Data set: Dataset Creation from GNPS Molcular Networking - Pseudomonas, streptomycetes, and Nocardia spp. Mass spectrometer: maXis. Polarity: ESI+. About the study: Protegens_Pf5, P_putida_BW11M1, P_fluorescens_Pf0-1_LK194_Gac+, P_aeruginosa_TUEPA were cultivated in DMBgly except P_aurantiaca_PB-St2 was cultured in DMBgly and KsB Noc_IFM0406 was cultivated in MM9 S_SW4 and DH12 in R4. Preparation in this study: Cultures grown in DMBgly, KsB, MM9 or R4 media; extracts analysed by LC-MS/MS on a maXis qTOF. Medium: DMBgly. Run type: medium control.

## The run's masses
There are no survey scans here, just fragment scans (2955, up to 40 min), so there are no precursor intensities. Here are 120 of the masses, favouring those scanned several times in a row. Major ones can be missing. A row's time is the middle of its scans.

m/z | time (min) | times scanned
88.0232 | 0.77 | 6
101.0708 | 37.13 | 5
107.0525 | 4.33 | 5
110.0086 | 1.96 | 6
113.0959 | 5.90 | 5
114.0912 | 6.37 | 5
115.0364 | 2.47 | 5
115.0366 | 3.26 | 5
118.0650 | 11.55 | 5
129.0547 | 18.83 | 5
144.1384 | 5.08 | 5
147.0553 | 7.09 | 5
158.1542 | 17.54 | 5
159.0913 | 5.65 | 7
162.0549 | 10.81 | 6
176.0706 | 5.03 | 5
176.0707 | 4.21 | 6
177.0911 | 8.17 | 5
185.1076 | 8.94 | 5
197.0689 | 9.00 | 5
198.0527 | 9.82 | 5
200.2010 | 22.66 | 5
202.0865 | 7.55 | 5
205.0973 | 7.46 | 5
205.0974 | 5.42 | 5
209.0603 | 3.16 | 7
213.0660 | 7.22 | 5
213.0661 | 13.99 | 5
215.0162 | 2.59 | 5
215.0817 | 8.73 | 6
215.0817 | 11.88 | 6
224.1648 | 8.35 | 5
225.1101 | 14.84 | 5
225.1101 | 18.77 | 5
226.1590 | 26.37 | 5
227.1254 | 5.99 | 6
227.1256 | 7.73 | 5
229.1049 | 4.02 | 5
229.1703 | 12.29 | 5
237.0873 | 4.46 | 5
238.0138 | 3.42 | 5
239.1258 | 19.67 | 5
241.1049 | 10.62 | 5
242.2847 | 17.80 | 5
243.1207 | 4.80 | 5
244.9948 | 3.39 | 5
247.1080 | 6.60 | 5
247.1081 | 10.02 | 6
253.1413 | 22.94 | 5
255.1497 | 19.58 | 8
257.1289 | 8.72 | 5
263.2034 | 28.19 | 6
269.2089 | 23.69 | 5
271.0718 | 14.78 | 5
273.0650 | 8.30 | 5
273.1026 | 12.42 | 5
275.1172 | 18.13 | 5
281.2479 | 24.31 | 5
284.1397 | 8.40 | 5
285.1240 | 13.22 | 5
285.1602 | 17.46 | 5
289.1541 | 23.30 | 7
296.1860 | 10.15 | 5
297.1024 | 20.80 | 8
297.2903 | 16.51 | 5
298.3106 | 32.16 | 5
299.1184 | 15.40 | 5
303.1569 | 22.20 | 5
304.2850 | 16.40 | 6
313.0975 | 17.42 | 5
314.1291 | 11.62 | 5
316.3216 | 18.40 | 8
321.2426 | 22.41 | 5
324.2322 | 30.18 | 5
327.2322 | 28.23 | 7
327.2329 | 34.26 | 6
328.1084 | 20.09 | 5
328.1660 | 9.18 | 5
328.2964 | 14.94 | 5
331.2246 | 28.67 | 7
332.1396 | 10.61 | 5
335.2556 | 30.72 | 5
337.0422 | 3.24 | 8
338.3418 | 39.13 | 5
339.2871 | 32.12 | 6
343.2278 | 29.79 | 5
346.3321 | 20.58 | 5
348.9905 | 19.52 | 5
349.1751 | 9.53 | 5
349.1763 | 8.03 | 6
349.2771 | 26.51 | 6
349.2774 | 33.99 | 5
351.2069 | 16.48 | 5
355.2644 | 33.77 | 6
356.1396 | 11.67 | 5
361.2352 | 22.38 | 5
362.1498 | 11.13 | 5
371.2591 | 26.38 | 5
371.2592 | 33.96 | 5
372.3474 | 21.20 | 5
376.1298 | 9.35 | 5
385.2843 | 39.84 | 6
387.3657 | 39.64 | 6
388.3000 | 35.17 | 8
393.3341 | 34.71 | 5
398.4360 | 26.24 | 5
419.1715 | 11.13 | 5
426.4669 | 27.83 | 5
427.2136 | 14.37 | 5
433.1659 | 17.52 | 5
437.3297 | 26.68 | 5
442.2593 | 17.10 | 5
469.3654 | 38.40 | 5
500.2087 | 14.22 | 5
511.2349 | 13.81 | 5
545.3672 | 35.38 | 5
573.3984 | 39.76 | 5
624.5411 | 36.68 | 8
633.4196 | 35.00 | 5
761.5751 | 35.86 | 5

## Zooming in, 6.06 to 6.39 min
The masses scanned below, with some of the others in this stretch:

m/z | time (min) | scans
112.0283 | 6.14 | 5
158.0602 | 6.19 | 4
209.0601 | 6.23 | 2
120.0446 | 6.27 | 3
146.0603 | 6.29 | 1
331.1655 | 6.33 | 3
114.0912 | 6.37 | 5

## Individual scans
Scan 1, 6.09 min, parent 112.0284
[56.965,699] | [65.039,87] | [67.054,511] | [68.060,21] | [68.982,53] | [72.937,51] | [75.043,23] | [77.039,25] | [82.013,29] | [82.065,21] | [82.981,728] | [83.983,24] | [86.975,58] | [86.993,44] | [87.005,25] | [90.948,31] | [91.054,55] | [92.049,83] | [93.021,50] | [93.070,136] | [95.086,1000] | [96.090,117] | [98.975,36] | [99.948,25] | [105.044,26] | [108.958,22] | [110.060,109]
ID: No confident formula. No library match.

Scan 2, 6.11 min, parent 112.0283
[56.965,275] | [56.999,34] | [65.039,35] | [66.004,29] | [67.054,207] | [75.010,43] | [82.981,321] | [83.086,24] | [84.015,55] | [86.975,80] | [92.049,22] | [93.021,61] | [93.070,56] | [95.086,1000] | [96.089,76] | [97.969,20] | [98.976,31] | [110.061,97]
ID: No confident formula. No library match.

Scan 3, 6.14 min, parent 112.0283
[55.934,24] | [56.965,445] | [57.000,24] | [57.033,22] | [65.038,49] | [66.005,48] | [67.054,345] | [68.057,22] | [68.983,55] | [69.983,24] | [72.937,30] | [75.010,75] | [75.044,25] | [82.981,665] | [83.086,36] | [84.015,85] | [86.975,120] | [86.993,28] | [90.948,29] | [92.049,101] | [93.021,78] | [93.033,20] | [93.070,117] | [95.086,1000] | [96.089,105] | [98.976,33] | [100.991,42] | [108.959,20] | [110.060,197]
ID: No confident formula. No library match.

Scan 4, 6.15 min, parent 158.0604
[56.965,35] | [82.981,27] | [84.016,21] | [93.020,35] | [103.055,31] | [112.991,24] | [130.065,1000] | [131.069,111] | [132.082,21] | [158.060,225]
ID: Ion formula probably C10H8NO+. This spectrum alone may not be enough to confirm it.
Peak formulas, by exact mass:
  m/z 130.065 C9H8N+ (loss of CO)
  m/z 158.060 C10H8NO+ (precursor)
Candidates for C10H9NO2 [M+H-H2O]+, with the chance of each:
  Indole-3-acetic acid, O=C(O)Cc1c[nH]c2ccccc12, p=0.28
  other, p=0.72

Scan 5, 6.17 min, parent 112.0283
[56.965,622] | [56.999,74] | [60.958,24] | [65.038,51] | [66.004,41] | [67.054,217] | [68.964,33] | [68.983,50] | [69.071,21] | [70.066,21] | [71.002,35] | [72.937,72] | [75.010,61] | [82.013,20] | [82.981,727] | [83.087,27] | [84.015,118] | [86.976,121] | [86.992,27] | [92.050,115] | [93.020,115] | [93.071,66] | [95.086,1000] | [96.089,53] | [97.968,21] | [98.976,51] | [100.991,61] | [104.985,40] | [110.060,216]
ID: No confident formula. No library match.

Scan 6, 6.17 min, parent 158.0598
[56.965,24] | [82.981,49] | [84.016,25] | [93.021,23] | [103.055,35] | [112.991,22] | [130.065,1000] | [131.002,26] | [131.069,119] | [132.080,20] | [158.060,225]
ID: Ion formula probably C10H8NO+. This spectrum alone may not be enough to confirm it.
Peak formulas, by exact mass:
  m/z 130.065 C9H8N+ (loss of CO)
  m/z 158.060 C10H8NO+ (precursor)
Candidates for C10H9NO2 [M+H-H2O]+, with the chance of each:
  Indole-3-acetic acid, O=C(O)Cc1c[nH]c2ccccc12, p=0.33
  other, p=0.67

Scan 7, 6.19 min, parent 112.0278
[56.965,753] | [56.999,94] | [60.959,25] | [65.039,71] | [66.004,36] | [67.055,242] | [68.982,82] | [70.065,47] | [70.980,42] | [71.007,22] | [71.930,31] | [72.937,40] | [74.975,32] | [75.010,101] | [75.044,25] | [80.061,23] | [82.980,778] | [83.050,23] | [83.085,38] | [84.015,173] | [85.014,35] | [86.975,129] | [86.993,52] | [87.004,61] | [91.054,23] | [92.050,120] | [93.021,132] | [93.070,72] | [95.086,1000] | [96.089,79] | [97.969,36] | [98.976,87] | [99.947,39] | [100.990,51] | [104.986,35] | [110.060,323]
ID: No confident formula. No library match.

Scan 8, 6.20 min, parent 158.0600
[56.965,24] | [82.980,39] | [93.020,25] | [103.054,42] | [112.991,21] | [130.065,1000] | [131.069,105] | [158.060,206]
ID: Ion formula probably C10H8NO+. This spectrum alone may not be enough to confirm it.
Peak formulas, by exact mass:
  m/z 103.054 C8H7+ (loss of C2HNO)
  m/z 130.065 C9H8N+ (loss of CO)
  m/z 158.060 C10H8NO+ (precursor)
Candidates for C10H9NO2 [M+H-H2O]+, with the chance of each:
  Indole-3-acetic acid, O=C(O)Cc1c[nH]c2ccccc12, p=0.38
  other, p=0.62

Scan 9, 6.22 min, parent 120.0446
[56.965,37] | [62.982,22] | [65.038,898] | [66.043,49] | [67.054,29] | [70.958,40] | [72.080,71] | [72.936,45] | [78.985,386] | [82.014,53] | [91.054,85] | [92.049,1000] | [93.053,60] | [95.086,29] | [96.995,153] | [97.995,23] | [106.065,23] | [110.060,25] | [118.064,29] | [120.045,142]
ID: Ion formula C7H6NO+; adduct and structure open.
Peak formulas, by exact mass:
  m/z 65.038 C5H5+ (loss of C2HNO)
  m/z 92.049 C6H6N+ (loss of CO)
  m/z 120.045 C7H6NO+ (precursor)

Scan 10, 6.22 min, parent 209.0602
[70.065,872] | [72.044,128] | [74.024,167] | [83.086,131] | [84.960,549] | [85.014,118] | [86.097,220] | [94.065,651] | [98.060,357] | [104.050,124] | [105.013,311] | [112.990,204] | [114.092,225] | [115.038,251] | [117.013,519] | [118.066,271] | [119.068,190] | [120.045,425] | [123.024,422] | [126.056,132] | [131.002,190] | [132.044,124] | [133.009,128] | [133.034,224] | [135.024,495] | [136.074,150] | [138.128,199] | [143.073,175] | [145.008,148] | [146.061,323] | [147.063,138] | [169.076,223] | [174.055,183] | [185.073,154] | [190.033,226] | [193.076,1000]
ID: Fragments with one fitting formula: 118.066 C8H8N+, 114.092 C6H12NO+, 104.050 C7H6N+, 98.060 C5H8NO+, 94.065 C6H8N+, 86.097 C5H12N+, 74.024 C2H4NO2+, 72.044 C3H6NO+, 70.065 C4H8N+. No confident formula. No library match.

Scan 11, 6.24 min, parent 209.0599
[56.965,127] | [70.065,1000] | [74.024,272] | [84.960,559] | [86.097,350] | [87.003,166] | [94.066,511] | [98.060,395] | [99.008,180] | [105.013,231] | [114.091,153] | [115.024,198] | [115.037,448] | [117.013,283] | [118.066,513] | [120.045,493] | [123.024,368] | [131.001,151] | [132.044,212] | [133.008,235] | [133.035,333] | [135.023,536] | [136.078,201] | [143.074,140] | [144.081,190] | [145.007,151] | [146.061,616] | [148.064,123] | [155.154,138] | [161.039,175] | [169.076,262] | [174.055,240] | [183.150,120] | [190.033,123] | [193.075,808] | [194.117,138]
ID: Fragments with one fitting formula: 144.081 C10H10N+, 118.066 C8H8N+, 114.091 C6H12NO+, 94.066 C6H8N+, 86.097 C5H12N+, 74.024 C2H4NO2+, 70.065 C4H8N+. No confident formula. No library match.

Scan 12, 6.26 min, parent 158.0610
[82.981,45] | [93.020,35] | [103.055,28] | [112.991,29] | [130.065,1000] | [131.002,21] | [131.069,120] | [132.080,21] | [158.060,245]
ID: Mass differences fit CO to 130.065. Fragments with one fitting formula: 130.065 C9H8N+. No confident formula. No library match.

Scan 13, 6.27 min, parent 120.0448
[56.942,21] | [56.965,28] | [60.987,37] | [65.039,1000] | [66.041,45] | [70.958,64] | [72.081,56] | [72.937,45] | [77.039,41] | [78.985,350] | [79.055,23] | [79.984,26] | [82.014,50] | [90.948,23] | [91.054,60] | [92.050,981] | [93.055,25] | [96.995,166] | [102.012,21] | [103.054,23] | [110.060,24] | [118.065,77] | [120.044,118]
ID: Ion formula C7H6NO+; adduct and structure open.
Peak formulas, by exact mass:
  m/z 65.039 C5H5+ (loss of C2HNO)
  m/z 77.039 C6H5+ (loss of HNCO)
  m/z 92.050 C6H6N+ (loss of CO)
  m/z 120.044 C7H6NO+ (precursor)

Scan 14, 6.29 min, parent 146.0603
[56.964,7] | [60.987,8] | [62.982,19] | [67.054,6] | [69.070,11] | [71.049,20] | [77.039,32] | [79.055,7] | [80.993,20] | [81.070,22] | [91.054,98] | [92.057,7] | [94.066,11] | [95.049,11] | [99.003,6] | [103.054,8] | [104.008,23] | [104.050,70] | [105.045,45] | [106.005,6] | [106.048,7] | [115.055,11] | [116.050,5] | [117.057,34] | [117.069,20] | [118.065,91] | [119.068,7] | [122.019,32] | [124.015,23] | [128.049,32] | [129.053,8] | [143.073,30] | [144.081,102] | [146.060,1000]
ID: Ion formula probably C9H8NO+. This scan alone may not settle the call.

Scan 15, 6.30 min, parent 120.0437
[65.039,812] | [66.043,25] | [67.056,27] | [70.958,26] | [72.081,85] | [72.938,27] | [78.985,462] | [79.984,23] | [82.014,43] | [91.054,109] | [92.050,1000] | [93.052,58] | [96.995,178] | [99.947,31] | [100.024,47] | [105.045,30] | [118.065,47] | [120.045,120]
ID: Ion formula C7H6NO+; adduct and structure open.
Peak formulas, by exact mass:
  m/z 65.039 C5H5+ (loss of C2HNO)
  m/z 92.050 C6H6N+ (loss of CO)
  m/z 120.045 C7H6NO+ (precursor)

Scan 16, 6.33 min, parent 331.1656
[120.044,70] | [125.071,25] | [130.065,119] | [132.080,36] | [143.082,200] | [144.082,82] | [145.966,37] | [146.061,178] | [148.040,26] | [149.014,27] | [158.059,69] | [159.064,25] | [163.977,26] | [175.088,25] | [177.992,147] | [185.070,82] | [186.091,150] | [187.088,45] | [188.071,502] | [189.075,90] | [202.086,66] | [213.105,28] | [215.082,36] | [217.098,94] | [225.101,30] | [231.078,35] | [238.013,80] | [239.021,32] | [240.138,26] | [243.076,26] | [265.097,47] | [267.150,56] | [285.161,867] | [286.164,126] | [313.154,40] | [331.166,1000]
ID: Likely formula C18H22N2O4 ([M+H]+, ion C18H23N2O4+). Likely class: Carboxylic acids and derivatives.
Peak formulas, by exact mass:
  m/z 120.044 C7H6NO+
  m/z 130.065 C9H8N+
  m/z 132.080 C9H10N+ (loss of C9H13NO4)
  m/z 143.082 C6H11N2O2+ (loss of C12H12O2)
  m/z 144.082 C10H10N+ (loss of C8H13NO4)
  m/z 146.061 C9H8NO+ (loss of C9H15NO3)
  m/z 158.059 C10H8NO+ (loss of C8H15NO3)
  m/z 186.091 C12H12NO+ (loss of C6H11NO3)
  m/z 187.088 C11H11N2O+ (loss of C7H12O3)
  m/z 188.071 C11H10NO2+ (loss of C7H13NO2)
  m/z 202.086 C12H12NO2+ (loss of C6H11NO2)
  m/z 215.082 C12H11N2O2+ (loss of C6H12O2)
  m/z 217.098 C12H13N2O2+ (loss of C6H10O2)
  m/z 231.078 C12H11N2O3+ (loss of C6H12O)
  m/z 267.150 C17H19N2O+ (loss of CH2O2 + H2O)
  m/z 285.161 C17H21N2O2+ (loss of CH2O2)
  m/z 331.166 C18H23N2O4+ (precursor)

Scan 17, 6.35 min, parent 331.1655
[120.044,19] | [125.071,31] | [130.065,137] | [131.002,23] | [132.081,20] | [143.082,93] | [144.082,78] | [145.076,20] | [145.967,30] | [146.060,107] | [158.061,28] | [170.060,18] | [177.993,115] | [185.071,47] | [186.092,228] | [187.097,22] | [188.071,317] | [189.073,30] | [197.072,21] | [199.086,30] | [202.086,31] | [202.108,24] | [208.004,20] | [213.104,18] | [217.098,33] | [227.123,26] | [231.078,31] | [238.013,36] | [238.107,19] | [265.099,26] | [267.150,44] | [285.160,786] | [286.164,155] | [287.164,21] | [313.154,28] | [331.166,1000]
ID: Likely formula C18H22N2O4 ([M+H]+, ion C18H23N2O4+). Likely class: Carboxylic acids and derivatives.
Peak formulas, by exact mass:
  m/z 130.065 C9H8N+
  m/z 143.082 C6H11N2O2+ (loss of C12H12O2)
  m/z 144.082 C10H10N+ (loss of C8H13NO4)
  m/z 146.060 C9H8NO+ (loss of C9H15NO3)
  m/z 185.071 C11H9N2O+ (loss of C7H14O3)
  m/z 186.092 C12H12NO+ (loss of C6H11NO3)
  m/z 188.071 C11H10NO2+ (loss of C7H13NO2)
  m/z 217.098 C12H13N2O2+ (loss of C6H10O2)
  m/z 267.150 C17H19N2O+ (loss of CH2O2 + H2O)
  m/z 285.160 C17H21N2O2+ (loss of CH2O2)
  m/z 331.166 C18H23N2O4+ (precursor)

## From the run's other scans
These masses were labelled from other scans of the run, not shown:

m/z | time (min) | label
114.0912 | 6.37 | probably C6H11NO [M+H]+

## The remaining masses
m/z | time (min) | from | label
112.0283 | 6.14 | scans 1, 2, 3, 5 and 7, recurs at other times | no label (perhaps background, or a peak's tail)
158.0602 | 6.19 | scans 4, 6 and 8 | tentatively C10H8NO+
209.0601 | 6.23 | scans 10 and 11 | no label
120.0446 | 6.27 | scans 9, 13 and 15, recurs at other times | C7H6NO+ (perhaps background, or a peak's tail)
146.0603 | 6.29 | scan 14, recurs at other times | tentatively C9H8NO+ (perhaps background, or a peak's tail)
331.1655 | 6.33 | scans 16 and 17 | probably C18H22N2O4 [M+H]+